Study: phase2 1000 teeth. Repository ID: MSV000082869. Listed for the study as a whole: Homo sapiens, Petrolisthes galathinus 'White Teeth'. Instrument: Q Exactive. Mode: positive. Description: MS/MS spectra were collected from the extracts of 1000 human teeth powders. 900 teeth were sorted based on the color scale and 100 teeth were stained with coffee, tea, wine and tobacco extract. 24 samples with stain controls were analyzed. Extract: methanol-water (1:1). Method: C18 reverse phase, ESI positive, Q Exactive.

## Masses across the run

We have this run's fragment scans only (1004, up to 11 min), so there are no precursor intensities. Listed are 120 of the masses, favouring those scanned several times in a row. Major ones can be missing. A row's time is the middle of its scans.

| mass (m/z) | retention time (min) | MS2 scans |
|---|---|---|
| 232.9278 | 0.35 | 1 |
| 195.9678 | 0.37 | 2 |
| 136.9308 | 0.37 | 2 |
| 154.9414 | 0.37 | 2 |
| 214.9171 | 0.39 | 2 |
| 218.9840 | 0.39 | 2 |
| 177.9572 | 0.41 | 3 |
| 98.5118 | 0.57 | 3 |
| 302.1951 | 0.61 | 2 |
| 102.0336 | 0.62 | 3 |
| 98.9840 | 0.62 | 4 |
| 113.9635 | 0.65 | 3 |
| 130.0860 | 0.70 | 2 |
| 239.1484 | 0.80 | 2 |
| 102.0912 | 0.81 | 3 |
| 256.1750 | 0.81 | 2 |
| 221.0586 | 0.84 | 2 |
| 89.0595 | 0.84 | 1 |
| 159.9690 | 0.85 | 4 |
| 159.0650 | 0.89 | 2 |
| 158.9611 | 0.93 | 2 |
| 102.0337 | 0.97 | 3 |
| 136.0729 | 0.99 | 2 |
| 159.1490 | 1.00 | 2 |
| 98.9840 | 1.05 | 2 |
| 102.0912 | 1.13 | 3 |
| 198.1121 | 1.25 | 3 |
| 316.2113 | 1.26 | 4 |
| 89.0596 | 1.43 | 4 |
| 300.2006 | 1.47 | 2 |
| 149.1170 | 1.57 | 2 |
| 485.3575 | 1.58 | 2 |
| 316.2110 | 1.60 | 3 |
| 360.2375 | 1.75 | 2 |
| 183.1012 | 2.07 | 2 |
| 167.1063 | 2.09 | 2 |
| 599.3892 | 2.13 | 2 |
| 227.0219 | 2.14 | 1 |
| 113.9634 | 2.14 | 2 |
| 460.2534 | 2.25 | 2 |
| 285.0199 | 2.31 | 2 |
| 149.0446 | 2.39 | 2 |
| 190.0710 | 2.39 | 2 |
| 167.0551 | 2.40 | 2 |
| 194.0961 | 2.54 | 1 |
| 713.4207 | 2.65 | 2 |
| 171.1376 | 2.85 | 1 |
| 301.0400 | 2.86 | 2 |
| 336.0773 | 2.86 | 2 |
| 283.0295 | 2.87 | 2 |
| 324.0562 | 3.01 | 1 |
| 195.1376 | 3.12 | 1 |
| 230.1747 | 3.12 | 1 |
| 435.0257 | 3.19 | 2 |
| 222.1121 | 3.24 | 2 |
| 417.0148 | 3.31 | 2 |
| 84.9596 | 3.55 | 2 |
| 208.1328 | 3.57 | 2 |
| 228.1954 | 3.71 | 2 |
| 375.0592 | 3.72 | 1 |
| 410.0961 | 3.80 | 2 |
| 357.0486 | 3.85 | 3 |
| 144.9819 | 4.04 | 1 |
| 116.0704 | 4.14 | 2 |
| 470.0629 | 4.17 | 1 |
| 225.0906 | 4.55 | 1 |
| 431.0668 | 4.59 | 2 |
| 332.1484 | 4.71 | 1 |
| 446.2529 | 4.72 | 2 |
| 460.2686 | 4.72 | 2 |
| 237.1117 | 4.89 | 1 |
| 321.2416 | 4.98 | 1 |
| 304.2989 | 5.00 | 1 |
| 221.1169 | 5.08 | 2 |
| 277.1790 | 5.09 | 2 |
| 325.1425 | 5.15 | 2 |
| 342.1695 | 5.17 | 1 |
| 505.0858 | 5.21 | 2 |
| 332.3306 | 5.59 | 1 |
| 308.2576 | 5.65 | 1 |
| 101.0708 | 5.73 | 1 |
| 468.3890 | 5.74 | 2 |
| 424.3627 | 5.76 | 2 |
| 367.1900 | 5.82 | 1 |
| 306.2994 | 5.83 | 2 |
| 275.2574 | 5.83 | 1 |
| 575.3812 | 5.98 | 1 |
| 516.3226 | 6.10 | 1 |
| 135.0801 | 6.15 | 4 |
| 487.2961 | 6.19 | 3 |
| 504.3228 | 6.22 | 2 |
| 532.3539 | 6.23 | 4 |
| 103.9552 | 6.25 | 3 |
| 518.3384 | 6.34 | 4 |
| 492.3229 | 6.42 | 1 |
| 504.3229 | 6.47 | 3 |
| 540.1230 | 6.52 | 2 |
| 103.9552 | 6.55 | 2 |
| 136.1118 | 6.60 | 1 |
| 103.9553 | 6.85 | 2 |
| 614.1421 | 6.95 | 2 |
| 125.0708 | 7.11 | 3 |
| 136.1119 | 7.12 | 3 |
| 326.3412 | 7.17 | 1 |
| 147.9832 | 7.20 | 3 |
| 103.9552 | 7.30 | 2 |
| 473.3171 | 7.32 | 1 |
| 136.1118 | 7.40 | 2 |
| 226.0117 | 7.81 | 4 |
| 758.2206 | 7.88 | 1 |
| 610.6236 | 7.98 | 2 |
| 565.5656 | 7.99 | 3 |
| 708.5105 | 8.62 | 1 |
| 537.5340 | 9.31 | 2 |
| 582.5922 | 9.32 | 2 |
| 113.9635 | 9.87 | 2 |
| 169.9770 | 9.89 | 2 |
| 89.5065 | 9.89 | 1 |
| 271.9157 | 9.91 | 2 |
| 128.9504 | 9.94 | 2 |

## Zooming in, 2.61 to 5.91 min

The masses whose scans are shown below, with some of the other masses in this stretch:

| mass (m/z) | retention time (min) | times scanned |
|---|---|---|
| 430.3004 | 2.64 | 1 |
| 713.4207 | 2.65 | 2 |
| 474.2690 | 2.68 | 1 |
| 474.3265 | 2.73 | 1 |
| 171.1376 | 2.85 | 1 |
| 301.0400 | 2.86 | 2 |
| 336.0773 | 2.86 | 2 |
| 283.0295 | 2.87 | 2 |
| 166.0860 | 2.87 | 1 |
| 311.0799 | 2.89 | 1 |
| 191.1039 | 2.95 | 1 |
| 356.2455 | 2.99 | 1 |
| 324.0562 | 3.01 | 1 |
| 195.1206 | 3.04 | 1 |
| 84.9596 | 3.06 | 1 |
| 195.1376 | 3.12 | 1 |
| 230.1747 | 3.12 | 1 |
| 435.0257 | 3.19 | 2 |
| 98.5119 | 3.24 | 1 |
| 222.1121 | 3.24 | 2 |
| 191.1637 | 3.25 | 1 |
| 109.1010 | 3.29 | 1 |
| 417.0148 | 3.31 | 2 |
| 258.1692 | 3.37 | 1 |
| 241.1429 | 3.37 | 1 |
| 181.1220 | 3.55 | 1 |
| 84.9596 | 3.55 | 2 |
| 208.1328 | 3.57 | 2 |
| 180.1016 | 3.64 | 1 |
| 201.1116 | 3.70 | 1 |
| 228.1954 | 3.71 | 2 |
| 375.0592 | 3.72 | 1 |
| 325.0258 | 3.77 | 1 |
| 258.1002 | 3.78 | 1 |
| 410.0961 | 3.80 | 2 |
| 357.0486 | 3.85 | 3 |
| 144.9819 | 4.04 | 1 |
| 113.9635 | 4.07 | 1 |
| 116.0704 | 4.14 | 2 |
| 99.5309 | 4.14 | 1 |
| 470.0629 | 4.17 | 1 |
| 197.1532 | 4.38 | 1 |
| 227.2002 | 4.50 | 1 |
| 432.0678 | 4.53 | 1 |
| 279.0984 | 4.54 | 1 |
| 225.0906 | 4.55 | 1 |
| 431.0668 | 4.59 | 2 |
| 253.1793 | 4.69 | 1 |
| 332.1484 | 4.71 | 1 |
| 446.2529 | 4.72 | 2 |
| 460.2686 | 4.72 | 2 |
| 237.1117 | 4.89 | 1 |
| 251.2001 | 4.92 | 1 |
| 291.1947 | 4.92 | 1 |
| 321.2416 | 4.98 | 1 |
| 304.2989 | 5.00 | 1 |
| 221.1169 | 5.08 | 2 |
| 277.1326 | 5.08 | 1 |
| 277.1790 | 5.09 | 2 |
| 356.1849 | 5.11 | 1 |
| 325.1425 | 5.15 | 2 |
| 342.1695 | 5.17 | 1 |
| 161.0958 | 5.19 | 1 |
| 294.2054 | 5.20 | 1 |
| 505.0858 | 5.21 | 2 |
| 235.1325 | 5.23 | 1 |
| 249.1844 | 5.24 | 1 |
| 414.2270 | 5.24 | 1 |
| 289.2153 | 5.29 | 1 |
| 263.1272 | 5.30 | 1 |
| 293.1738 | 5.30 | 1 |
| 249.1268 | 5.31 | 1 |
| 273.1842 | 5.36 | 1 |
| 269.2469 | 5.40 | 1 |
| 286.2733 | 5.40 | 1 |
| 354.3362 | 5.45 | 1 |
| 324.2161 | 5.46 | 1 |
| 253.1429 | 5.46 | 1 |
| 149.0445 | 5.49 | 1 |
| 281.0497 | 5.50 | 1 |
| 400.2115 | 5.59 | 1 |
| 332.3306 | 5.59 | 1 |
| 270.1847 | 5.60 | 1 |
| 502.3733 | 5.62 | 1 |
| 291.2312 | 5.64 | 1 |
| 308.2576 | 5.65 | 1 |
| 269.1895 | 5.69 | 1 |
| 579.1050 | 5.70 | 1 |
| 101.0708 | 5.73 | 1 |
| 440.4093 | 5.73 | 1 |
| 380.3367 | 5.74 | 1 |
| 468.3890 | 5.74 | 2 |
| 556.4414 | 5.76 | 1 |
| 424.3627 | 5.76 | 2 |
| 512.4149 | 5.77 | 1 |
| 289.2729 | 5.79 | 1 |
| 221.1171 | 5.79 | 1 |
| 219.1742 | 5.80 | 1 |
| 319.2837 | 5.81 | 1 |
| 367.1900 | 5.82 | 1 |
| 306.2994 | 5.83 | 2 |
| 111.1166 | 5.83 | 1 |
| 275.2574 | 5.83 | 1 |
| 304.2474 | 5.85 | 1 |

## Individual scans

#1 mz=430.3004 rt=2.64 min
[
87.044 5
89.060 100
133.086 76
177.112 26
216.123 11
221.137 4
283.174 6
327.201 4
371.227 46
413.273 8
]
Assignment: Ion formula probably C19H44NO9+. Estimated probability 0.54.
Peaks: 87.044 C4H7O2+ | 89.060 C4H9O2+ | 133.086 C6H13O3+ | 177.112 C8H17O4+ | 216.123 C10H18NO4+ | 283.174 C12H27O7+ loss of C7H17NO2 | 371.227 C16H35O9+ loss of C3H9N | 413.273 C19H41O9+ loss of NH3

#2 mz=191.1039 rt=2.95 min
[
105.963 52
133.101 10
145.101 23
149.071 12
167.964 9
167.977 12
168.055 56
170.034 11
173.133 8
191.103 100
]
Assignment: The ion is C10H16NaO2+. This ion alone may not settle the call.

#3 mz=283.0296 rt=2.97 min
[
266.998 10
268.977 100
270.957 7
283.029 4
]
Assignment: Likely inorganic or metal-containing ion. Estimated probability 0.80.

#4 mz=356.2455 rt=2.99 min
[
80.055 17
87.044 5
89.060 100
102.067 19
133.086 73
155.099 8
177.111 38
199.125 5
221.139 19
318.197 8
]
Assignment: Small ions: 133.086 C6H13O3+, 89.060 C4H9O2+, 87.044 C4H7O2+. Commonly read as 133.086 (polyethylene glycol unit), 89.060 (polyethylene glycol unit), though other structures fit.

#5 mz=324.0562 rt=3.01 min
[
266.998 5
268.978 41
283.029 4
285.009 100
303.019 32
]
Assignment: Likely siloxane background ion. Estimated probability 0.95.

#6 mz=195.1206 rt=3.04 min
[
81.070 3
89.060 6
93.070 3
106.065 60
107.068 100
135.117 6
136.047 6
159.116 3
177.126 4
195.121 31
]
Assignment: The ion is C11H16NO2+. What was isolated is the M+1 isotope of that ion.

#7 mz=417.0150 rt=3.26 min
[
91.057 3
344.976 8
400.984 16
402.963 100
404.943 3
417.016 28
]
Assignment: Likely inorganic or metal-containing ion. Estimated probability 0.80.

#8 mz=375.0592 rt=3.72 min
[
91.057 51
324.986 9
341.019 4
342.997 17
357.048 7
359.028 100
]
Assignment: Likely siloxane background ion. Estimated probability 0.95.

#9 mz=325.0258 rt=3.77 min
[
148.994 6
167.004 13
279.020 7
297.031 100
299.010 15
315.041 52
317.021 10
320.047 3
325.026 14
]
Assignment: Probably not a sample metabolite as such: calcium adduct ion, CaC9H17O8S+. Estimated probability 0.63.

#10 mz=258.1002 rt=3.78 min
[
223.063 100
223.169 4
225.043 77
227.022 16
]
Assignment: Likely siloxane background ion. Estimated probability 0.95.

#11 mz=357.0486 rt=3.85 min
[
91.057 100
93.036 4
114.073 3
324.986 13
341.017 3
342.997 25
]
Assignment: Candidate ion formulas, none certain: C15H18ClN2O2S2+ 0.18.

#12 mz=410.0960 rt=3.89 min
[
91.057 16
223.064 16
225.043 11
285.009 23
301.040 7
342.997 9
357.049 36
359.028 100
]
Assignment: Likely siloxane background ion. Estimated probability 0.95.

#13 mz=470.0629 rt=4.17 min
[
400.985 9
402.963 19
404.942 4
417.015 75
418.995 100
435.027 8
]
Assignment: Candidate ion formulas, none certain: C23H17ClNO8+ 0.10.

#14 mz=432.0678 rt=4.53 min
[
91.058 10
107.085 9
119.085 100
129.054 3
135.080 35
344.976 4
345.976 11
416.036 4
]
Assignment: Small ions: 135.080 C9H11O+, 119.085 C9H11+, 107.085 C8H11+.

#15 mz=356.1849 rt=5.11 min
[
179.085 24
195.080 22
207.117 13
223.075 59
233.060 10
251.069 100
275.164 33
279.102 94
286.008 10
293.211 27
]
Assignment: Ion formula probably C21H26NO4+. Estimated probability 0.78.
Peaks: 179.085 C14H11+ loss of C7H15NO4 | 195.080 C14H11O+ loss of C7H15NO3 | 207.117 C16H15+ loss of C5H11NO4 | 223.075 C15H11O2+ loss of C6H15NO2 | 275.164 C17H23O3+ loss of C4H3NO | 279.102 C18H15O3+

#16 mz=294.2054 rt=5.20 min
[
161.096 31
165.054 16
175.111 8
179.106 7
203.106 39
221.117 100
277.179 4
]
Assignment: The ion is C17H28NO3+. Estimated probability 1.00. Class: Benzene and substituted derivatives.
Peaks: 161.096 C11H13O+ loss of C6H15NO2 | 165.054 C9H9O3+ loss of C8H19N | 175.111 C12H15O+ loss of C5H13NO2 | 179.106 C11H15O2+ loss of C6H13NO | 221.117 C13H17O3+ loss of C4H11N

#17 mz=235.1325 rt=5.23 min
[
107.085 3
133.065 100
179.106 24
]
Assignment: The ion is C14H19O3+. Estimated probability 1.00.
Peaks: 133.065 C9H9O+ loss of C5H10O2 | 179.106 C11H15O2+ loss of C3H4O

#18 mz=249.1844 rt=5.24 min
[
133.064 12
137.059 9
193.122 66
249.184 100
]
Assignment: The ion is C16H25O2+. Estimated probability 1.00.
Peaks: 133.064 C9H9O+ loss of C7H16O | 137.059 C8H9O2+ loss of C8H16 | 193.122 C12H17O2+ loss of C4H8 | 249.184 C16H25O2+ (precursor)

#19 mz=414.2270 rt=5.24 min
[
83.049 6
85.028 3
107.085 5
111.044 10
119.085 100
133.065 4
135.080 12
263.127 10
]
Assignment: The ion is C24H32NO5+. Estimated probability 0.96.
Peaks: 83.049 C5H7O+ | 107.085 C8H11+ | 111.044 C6H7O2+ | 119.085 C9H11+ | 135.080 C9H11O+ | 263.127 C15H19O4+ loss of C9H13NO

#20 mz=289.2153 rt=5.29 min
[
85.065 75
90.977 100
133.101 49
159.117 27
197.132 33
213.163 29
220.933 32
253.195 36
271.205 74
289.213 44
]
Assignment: The ion is C19H29O2+. Estimated probability 1.00.
Candidates, with the chance of each: Dehydroepiandrosterone, CC12CCC3C(CC=C4CC(O)CCC43C)C1CCC2=O as [M+H]+, p=11% | CC12CC(O)C3C(CCC4CC(O)CCC43C)C1CCC2=O as [M+H-H2O]+, p=8% | CC12CCC3C(CCC4C5OC5CCC34C)C1CCC2=O as [M+H]+, p=5% | CC12CCC3C(CCC45OC4CCCC35C)C1CCC2=O as [M+H]+, p=5% | 6,17-Dihydroxyandrostan-3-one #, CC12CCC3C(CC(O)C4CC(=O)CCC43C)C1CCC2O as [M+H-H2O]+, p=3% | other, p=68%
Peaks: 85.065 C5H9O+ | 133.101 C10H13+ loss of C9H16O2 | 159.117 C12H15+ loss of C7H14O2 | 213.163 C16H21+ loss of C3H8O2 | 253.195 C19H25+ loss of 2 H2O | 271.205 C19H27O+ loss of H2O | 289.213 C19H29O2+ (precursor)

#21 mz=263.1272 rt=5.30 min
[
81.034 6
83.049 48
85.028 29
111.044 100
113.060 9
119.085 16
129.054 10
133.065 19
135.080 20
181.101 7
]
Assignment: The ion is C15H19O4+. Estimated probability 0.99.
Peaks: 81.034 C5H5O+ loss of C10H14O3 | 83.049 C5H7O+ loss of C10H12O3 | 85.028 C4H5O2+ loss of C11H14O2 | 111.044 C6H7O2+ loss of C9H12O2 | 113.060 C6H9O2+ loss of C9H10O2 | 119.085 C9H11+ loss of C6H8O4 | 129.054 C6H9O3+ loss of C9H10O | 133.065 C9H9O+ loss of C6H10O3 | 135.080 C9H11O+ loss of C6H8O3 | 181.101 C14H13+

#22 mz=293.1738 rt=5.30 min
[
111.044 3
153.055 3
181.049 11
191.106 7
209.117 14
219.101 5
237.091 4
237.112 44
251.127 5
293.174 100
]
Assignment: The ion is C17H25O4+. Estimated probability 0.99.
Peaks: 111.044 C6H7O2+ loss of C11H18O2 | 153.055 C8H9O3+ loss of C9H16O | 181.049 C9H9O4+ loss of C8H16 | 191.106 C12H15O2+ loss of C5H10O2 | 209.117 C12H17O3+ loss of C5H8O | 219.101 C13H15O3+ loss of C4H10O | 237.112 C13H17O4+ loss of C4H8 | 251.127 C14H19O4+ loss of C3H6 | 293.174 C17H25O4+ (precursor)

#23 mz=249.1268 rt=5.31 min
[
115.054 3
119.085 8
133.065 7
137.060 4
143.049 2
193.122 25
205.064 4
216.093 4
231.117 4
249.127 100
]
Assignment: Mass differences fit H2O to 231.117. Small ions: 119.085 C9H11+, 115.054 C9H7+.

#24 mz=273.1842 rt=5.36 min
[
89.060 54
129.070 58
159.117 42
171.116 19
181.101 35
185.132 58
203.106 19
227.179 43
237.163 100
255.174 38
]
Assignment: The ion is C18H25O2+. Estimated probability 1.00.
Peaks: 129.070 C10H9+ loss of C8H16O2 | 159.117 C12H15+ loss of C6H10O2 | 171.116 C13H15+ loss of C5H10O2 | 185.132 C14H17+ loss of C4H8O2 | 203.106 C13H15O2+ loss of C5H10 | 227.179 C17H23+ loss of CH2O2 | 237.163 C18H21+ loss of 2 H2O | 255.174 C18H23O+ loss of H2O

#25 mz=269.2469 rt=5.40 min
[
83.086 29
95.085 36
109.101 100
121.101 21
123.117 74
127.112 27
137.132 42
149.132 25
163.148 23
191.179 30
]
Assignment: The ion is C17H33O2+. Estimated probability 1.00.
Peaks: 83.086 C6H11+ loss of C11H22O2 | 95.085 C7H11+ loss of C10H22O2 | 109.101 C8H13+ loss of C9H20O2 | 121.101 C9H13+ | 123.117 C9H15+ loss of C8H18O2 | 127.112 C8H15O+ loss of C9H18O | 137.132 C10H17+ loss of C7H16O2 | 191.179 C14H23+

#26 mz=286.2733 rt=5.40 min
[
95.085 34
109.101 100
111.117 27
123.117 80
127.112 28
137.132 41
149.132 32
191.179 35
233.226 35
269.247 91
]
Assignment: Likely formula C17H32O2 ([M+NH4]+, ion C17H36NO2+). Estimated probability 0.95.
Peaks: 95.085 C7H11+ | 109.101 C8H13+ | 111.117 C8H15+ loss of C9H21NO2 | 123.117 C9H15+ | 127.112 C8H15O+ loss of C9H21NO | 137.132 C10H17+ | 149.132 C11H17+ | 191.179 C14H23+ | 233.226 C17H29+ loss of 2 H2O + NH3 | 269.247 C17H33O2+ loss of NH3

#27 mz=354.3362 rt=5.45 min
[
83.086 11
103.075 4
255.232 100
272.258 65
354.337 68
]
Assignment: Likely formula C22H43NO2 ([M+H]+, ion C22H44NO2+). Estimated probability 0.89. Class: Fatty Acyls.
Peaks: 83.086 C6H11+ | 255.232 C16H31O2+ loss of C6H13N | 272.258 C16H34NO2+ loss of C6H10 | 354.337 C22H44NO2+ (precursor)

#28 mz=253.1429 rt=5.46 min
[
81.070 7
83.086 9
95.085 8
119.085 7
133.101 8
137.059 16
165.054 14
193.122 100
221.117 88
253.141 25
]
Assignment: Likely formula C14H20O4 ([M+H]+, ion C14H21O4+). Estimated probability 0.96.
Candidates for C14H20O4 [M+H]+, with the chance of each: COC(=O)CCC(=O)C1=C(C)C(=O)CCC1(C)C (in silico), p=9% | COC(=O)C1(C)CC2C(=O)CC1(C)C(=O)C2(C)C, p=7% | other, p=84%
Peaks: 81.070 C6H9+ loss of C8H12O4 | 83.086 C6H11+ loss of C8H10O4 | 95.085 C7H11+ loss of C7H10O4 | 119.085 C9H11+ loss of C5H10O4 | 133.101 C10H13+ loss of C4H8O4 | 137.059 C8H9O2+ loss of C6H12O2 | 165.054 C9H9O3+ loss of C5H12O | 193.122 C12H17O2+ loss of C2H4O2 | 221.117 C13H17O3+ loss of CH4O | 253.141 C14H21O4+ (precursor)

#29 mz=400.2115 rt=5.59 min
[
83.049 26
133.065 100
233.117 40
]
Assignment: Likely formula C23H26O5 ([M+NH4]+, ion C23H30NO5+). Estimated probability 0.95.
Peaks: 83.049 C5H7O+ | 133.065 C9H9O+ | 233.117 C14H17O3+ loss of C9H13NO2

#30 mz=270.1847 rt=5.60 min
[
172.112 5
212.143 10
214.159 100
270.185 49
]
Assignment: Likely formula C18H23NO ([M+H]+, ion C18H24NO+). Estimated probability 0.88.
Peaks: 172.112 C12H14N+ loss of C6H10O | 212.143 C15H18N+ loss of C3H6O | 214.159 C15H20N+ loss of C3H4O | 270.185 C18H24NO+ (precursor)

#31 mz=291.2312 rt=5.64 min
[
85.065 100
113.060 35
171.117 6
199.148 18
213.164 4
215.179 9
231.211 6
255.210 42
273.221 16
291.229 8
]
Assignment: The ion is C19H31O2+. Estimated probability 1.00.
Peaks: 85.065 C5H9O+ | 113.060 C6H9O2+ loss of C13H22 | 213.164 C16H21+ | 215.179 C16H23+ loss of C3H8O2 | 231.211 C17H27+ loss of C2H4O2 | 255.210 C19H27+ loss of 2 H2O | 273.221 C19H29O+ loss of H2O | 291.229 C19H31O2+ (precursor)

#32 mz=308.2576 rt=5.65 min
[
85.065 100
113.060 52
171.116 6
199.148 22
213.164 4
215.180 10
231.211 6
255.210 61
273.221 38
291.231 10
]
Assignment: Likely formula C19H30O2 ([M+NH4]+, ion C19H34NO2+). Estimated probability 0.95.
Candidates for C19H30O2 [M+NH4]+, with the chance of each: Androsterone, CC12CCC3C(CCC4CC(O)CCC43C)C1CCC2=O, p=11% | 3-Hydroxyandrostan-16-one, CC12CCC3C(CCC4CC(O)CCC43C)C1CC(=O)C2, p=11% | other, p=78%
Peaks: 85.065 C5H9O+ | 113.060 C6H9O2+ loss of C13H25N | 215.180 C16H23+ | 231.211 C17H27+ loss of C2H7NO2 | 255.210 C19H27+ loss of 2 H2O + NH3 | 273.221 C19H29O+ loss of H2O + NH3 | 291.231 C19H31O2+ loss of NH3

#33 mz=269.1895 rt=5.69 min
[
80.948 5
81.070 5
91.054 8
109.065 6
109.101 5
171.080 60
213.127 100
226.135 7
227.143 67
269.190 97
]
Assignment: The ion is C19H25O+. Estimated probability 0.99.
Peaks: 81.070 C6H9+ loss of C13H16O | 91.054 C7H7+ loss of C12H18O | 109.065 C7H9O+ loss of C12H16 | 109.101 C8H13+ loss of C11H12O | 171.080 C12H11O+ loss of C7H14 | 213.127 C15H17O+ loss of C4H8 | 227.143 C16H19O+ loss of C3H6 | 269.190 C19H25O+ (precursor)

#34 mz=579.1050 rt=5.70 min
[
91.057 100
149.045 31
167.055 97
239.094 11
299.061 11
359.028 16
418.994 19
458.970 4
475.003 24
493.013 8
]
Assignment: Likely siloxane background ion. Estimated probability 0.95.

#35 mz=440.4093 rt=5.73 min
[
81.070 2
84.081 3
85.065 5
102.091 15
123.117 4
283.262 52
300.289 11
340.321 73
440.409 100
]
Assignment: Likely formula C27H53NO3 ([M+H]+, ion C27H54NO3+). Estimated probability 0.98.
Candidates for C27H53NO3 [M+H]+, with the chance of each: CCCCCCCCCCCCCCCC(=O)OCCN1C(C)(C)CC(O)CC1(C)C (in silico), p=20% | other, p=80%
Peaks: 84.081 C5H10N+ | 85.065 C5H9O+ | 102.091 C5H12NO+ | 123.117 C9H15+ | 283.262 C18H35O2+ loss of C9H19NO | 300.289 C18H38NO2+ loss of C9H16O | 340.321 C21H42NO2+ loss of C6H12O | 440.409 C27H54NO3+ (precursor)

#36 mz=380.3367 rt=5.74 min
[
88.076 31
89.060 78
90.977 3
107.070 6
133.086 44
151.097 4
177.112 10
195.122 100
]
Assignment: The ion is C20H46NO5+. Estimated probability 0.99.
Peaks: 107.070 C4H11O3+ | 151.097 C6H15O4+ | 195.122 C8H19O5+ loss of C12H27N

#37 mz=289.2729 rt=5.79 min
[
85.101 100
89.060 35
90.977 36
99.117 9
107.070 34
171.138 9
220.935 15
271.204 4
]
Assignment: Likely formula C17H36O3 ([M+H]+, ion C17H37O3+). Estimated probability 0.99. Class: Organooxygen compounds.
Candidates for C17H36O3 [M+H]+, with the chance of each: 2-(2-tridecoxyethoxy)ethanol, CCCCCCCCCCCCCOCCOCCO, p=39% | 2-[2-(11-methyldodecoxy)ethoxy]ethanol, CC(C)CCCCCCCCCCOCCOCCO, p=4% | CCC(C)CCCCCCCCCOCCOCCO (in silico), p=3% | other, p=54%
Peaks: 85.101 C6H13+ | 99.117 C7H15+ loss of C10H22O3 | 107.070 C4H11O3+ loss of C13H26

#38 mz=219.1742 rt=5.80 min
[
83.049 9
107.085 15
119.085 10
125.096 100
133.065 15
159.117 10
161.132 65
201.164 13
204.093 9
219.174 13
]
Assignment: The ion is C15H23O+. Estimated probability 1.00.
Peaks: 83.049 C5H7O+ loss of C10H16 | 107.085 C8H11+ loss of C7H12O | 119.085 C9H11+ loss of C6H12O | 125.096 C8H13O+ loss of C7H10 | 133.065 C9H9O+ loss of C6H14 | 159.117 C12H15+ loss of C3H8O | 161.132 C12H17+ loss of C3H6O | 201.164 C15H21+ loss of H2O | 219.174 C15H23O+ (precursor)

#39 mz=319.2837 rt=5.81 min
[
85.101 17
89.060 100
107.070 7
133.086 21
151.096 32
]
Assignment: [M+H]+ of Triethylene Glycol Monododecyl Ether (C18H38O4); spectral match. CCCCCCCCCCCCOCCOCCOCCO Chain, branch and double-bond positions are not determined.
Peaks: 85.101 C6H13+ | 107.070 C4H11O3+ | 151.096 C6H15O4+ loss of C12H24

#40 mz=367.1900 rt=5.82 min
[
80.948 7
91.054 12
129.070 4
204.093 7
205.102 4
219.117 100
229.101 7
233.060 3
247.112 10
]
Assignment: Ion formula probably C23H27O4+. Estimated probability 0.84.
Peaks: 91.054 C7H7+ | 129.070 C10H9+ | 205.102 C16H13+ loss of C7H14O4 | 219.117 C17H15+ loss of C6H12O4 | 247.112 C18H15O+ loss of C5H12O3

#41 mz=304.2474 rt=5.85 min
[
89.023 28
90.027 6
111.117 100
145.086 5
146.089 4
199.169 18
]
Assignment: Precursor ion composition C16H34NO4+; no structure assigned.
Peaks: 89.023 C3H5O3+ | 111.117 C8H15+ loss of C8H19NO4 | 145.086 C7H13O3+ loss of C9H21NO | 199.169 C12H23O2+ loss of C4H11NO2

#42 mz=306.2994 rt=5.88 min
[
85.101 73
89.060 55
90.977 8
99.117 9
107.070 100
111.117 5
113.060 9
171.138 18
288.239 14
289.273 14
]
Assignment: Appears at about the same time as scan 37, and together they fit one molecule, C17H36O3, as [M+H]+ there and [M+NH4]+ here. That would make the ion C17H40NO3+.
Candidates for C17H36O3 [M+NH4]+, with the chance of each: 2-(2-tridecoxyethoxy)ethanol, CCCCCCCCCCCCCOCCOCCO, p=16% | 2-[2-(11-methyldodecoxy)ethoxy]ethanol, CC(C)CCCCCCCCCCOCCOCCO, p=8% | CCC(C)CCCCCCCCCOCCOCCO (in silico), p=3% | other, p=73%
Peaks: 85.101 C6H13+ | 99.117 C7H15+ | 107.070 C4H11O3+ loss of C13H29N | 111.117 C8H15+ | 289.273 C17H37O3+ loss of NH3

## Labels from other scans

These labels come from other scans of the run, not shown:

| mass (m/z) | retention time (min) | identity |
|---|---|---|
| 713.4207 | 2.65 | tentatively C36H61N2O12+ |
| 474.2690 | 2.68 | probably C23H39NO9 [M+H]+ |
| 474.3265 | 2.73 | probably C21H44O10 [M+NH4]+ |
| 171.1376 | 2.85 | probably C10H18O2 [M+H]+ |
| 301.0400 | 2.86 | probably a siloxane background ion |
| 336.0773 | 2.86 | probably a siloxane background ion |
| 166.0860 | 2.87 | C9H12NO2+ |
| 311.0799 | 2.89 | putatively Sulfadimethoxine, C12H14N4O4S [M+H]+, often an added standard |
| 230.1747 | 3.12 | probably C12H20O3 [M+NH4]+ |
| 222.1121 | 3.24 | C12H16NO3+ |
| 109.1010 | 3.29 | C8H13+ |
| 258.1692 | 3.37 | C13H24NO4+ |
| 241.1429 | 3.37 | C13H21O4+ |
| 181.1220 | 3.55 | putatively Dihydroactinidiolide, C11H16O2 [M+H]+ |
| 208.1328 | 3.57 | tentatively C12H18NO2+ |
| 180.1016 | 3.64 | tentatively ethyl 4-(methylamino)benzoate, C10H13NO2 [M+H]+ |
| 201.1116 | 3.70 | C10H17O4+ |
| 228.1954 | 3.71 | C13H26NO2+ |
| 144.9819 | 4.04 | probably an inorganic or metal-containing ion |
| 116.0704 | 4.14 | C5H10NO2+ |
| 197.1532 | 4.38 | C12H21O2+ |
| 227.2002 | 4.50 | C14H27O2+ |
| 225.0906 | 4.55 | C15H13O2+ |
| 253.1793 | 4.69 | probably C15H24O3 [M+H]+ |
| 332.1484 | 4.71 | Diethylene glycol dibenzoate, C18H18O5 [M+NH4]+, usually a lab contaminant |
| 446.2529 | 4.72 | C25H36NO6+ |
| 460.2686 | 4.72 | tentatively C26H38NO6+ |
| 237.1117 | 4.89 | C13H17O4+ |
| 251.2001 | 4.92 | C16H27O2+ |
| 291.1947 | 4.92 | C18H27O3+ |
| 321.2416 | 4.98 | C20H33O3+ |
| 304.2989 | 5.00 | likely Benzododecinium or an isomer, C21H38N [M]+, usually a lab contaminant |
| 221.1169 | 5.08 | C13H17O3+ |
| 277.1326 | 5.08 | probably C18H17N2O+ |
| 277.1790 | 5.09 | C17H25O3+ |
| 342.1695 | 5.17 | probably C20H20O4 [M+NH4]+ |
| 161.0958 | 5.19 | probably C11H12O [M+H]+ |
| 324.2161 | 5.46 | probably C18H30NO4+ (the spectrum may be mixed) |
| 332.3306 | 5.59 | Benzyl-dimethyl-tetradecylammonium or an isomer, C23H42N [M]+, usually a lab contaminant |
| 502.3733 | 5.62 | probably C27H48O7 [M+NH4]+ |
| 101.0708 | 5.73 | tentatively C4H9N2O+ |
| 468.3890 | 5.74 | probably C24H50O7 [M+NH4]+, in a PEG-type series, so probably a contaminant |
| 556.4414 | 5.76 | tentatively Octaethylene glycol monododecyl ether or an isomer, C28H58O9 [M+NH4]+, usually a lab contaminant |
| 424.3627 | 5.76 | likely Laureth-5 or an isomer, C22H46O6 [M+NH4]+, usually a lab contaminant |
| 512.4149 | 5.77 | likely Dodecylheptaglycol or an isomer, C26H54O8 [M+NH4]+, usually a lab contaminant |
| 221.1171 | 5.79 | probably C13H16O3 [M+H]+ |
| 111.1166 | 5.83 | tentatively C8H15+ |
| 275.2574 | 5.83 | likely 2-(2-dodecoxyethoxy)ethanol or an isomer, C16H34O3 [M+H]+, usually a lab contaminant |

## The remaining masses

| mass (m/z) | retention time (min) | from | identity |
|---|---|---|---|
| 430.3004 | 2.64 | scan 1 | tentatively C19H44NO9+ |
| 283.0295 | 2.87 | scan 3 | probably an inorganic or metal-containing ion |
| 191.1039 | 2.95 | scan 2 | probably C10H16NaO2+ |
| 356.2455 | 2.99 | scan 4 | unassigned |
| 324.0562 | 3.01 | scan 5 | probably a siloxane background ion |
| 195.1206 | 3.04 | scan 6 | perhaps an isotope peak of C11H16NO2+ |
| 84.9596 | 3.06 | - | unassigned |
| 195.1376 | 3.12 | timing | probably [M+H-H2O]+ of the molecule that gives 230.1747 (C12H20O3) |
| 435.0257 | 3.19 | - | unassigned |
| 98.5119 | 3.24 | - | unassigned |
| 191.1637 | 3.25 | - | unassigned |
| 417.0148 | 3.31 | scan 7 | probably an inorganic or metal-containing ion |
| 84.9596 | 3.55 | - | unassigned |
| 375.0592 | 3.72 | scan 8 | probably a siloxane background ion |
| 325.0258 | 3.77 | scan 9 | probably a calcium adduct ion |
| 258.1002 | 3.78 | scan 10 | probably a siloxane background ion |
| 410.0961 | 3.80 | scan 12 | probably a siloxane background ion |
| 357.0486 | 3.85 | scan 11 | unassigned |
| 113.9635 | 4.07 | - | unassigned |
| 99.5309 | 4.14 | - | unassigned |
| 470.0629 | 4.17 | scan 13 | unassigned |
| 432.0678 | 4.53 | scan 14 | unassigned |
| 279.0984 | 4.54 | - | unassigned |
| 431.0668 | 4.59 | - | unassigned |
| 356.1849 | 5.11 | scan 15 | tentatively C21H26NO4+ |
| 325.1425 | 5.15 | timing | probably [M+H]+ of the molecule that gives 342.1695 (C20H20O4) |
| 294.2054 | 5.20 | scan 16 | C17H28NO3+ |
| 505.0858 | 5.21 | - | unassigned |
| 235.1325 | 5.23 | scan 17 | C14H19O3+ |
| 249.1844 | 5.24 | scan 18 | C16H25O2+ |
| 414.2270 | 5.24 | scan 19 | C24H32NO5+ |
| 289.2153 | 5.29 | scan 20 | C19H29O2+ |
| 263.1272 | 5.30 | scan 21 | C15H19O4+ |
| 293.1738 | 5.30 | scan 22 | C17H25O4+ |
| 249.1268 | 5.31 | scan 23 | unassigned |
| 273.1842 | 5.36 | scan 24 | C18H25O2+ |
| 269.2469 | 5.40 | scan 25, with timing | probably [M+H]+ of the molecule that gives 286.2733 (C17H32O2) |
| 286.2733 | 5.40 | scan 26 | probably C17H32O2 [M+NH4]+ |
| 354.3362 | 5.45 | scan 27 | probably C22H43NO2 [M+H]+ |
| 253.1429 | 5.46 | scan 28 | probably C14H20O4 [M+H]+ |
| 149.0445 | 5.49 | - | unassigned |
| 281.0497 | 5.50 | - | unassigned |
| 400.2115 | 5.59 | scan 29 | probably C23H26O5 [M+NH4]+ |
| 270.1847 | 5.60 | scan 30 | probably C18H23NO [M+H]+ |
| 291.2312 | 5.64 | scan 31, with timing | probably [M+H]+ of the molecule that gives 308.2576 (C19H30O2) |
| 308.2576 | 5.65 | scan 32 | probably C19H30O2 [M+NH4]+ |
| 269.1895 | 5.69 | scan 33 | C19H25O+ |
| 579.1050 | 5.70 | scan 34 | probably a siloxane background ion |
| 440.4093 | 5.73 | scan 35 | probably C27H53NO3 [M+H]+ |
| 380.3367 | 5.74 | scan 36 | C20H46NO5+, in a PEG-type series, so probably a contaminant |
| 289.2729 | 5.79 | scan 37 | probably C17H36O3 [M+H]+ |
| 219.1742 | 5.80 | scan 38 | C15H23O+ |
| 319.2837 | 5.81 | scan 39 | putatively Triethylene Glycol Monododecyl Ether or an isomer, C18H38O4 [M+H]+, usually a lab contaminant |
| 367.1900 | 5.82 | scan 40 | tentatively C23H27O4+ |
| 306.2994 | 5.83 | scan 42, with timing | probably [M+NH4]+ of the molecule that gives 289.2729 (C17H36O3) |
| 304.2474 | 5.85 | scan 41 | C16H34NO4+ |

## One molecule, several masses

- At 3.12 min, 2 masses probably come from one molecule, C12H20O3: 230.1747 [M+NH4]+ and 195.1376 [M+H-H2O]+.
- At 5.17 min, 2 masses probably come from one molecule, C20H20O4: 342.1695 [M+NH4]+ and 325.1425 [M+H]+.
- At 5.40 min, 2 masses probably come from one molecule, C17H32O2: 286.2733 [M+NH4]+ and 269.2469 [M+H]+.
- At 5.65 min, 2 masses probably come from one molecule, C19H30O2: 308.2576 [M+NH4]+ and 291.2312 [M+H]+.
- At 5.79 min, 2 masses probably come from one molecule, C17H36O3: 289.2729 [M+H]+ and 306.2994 [M+NH4]+.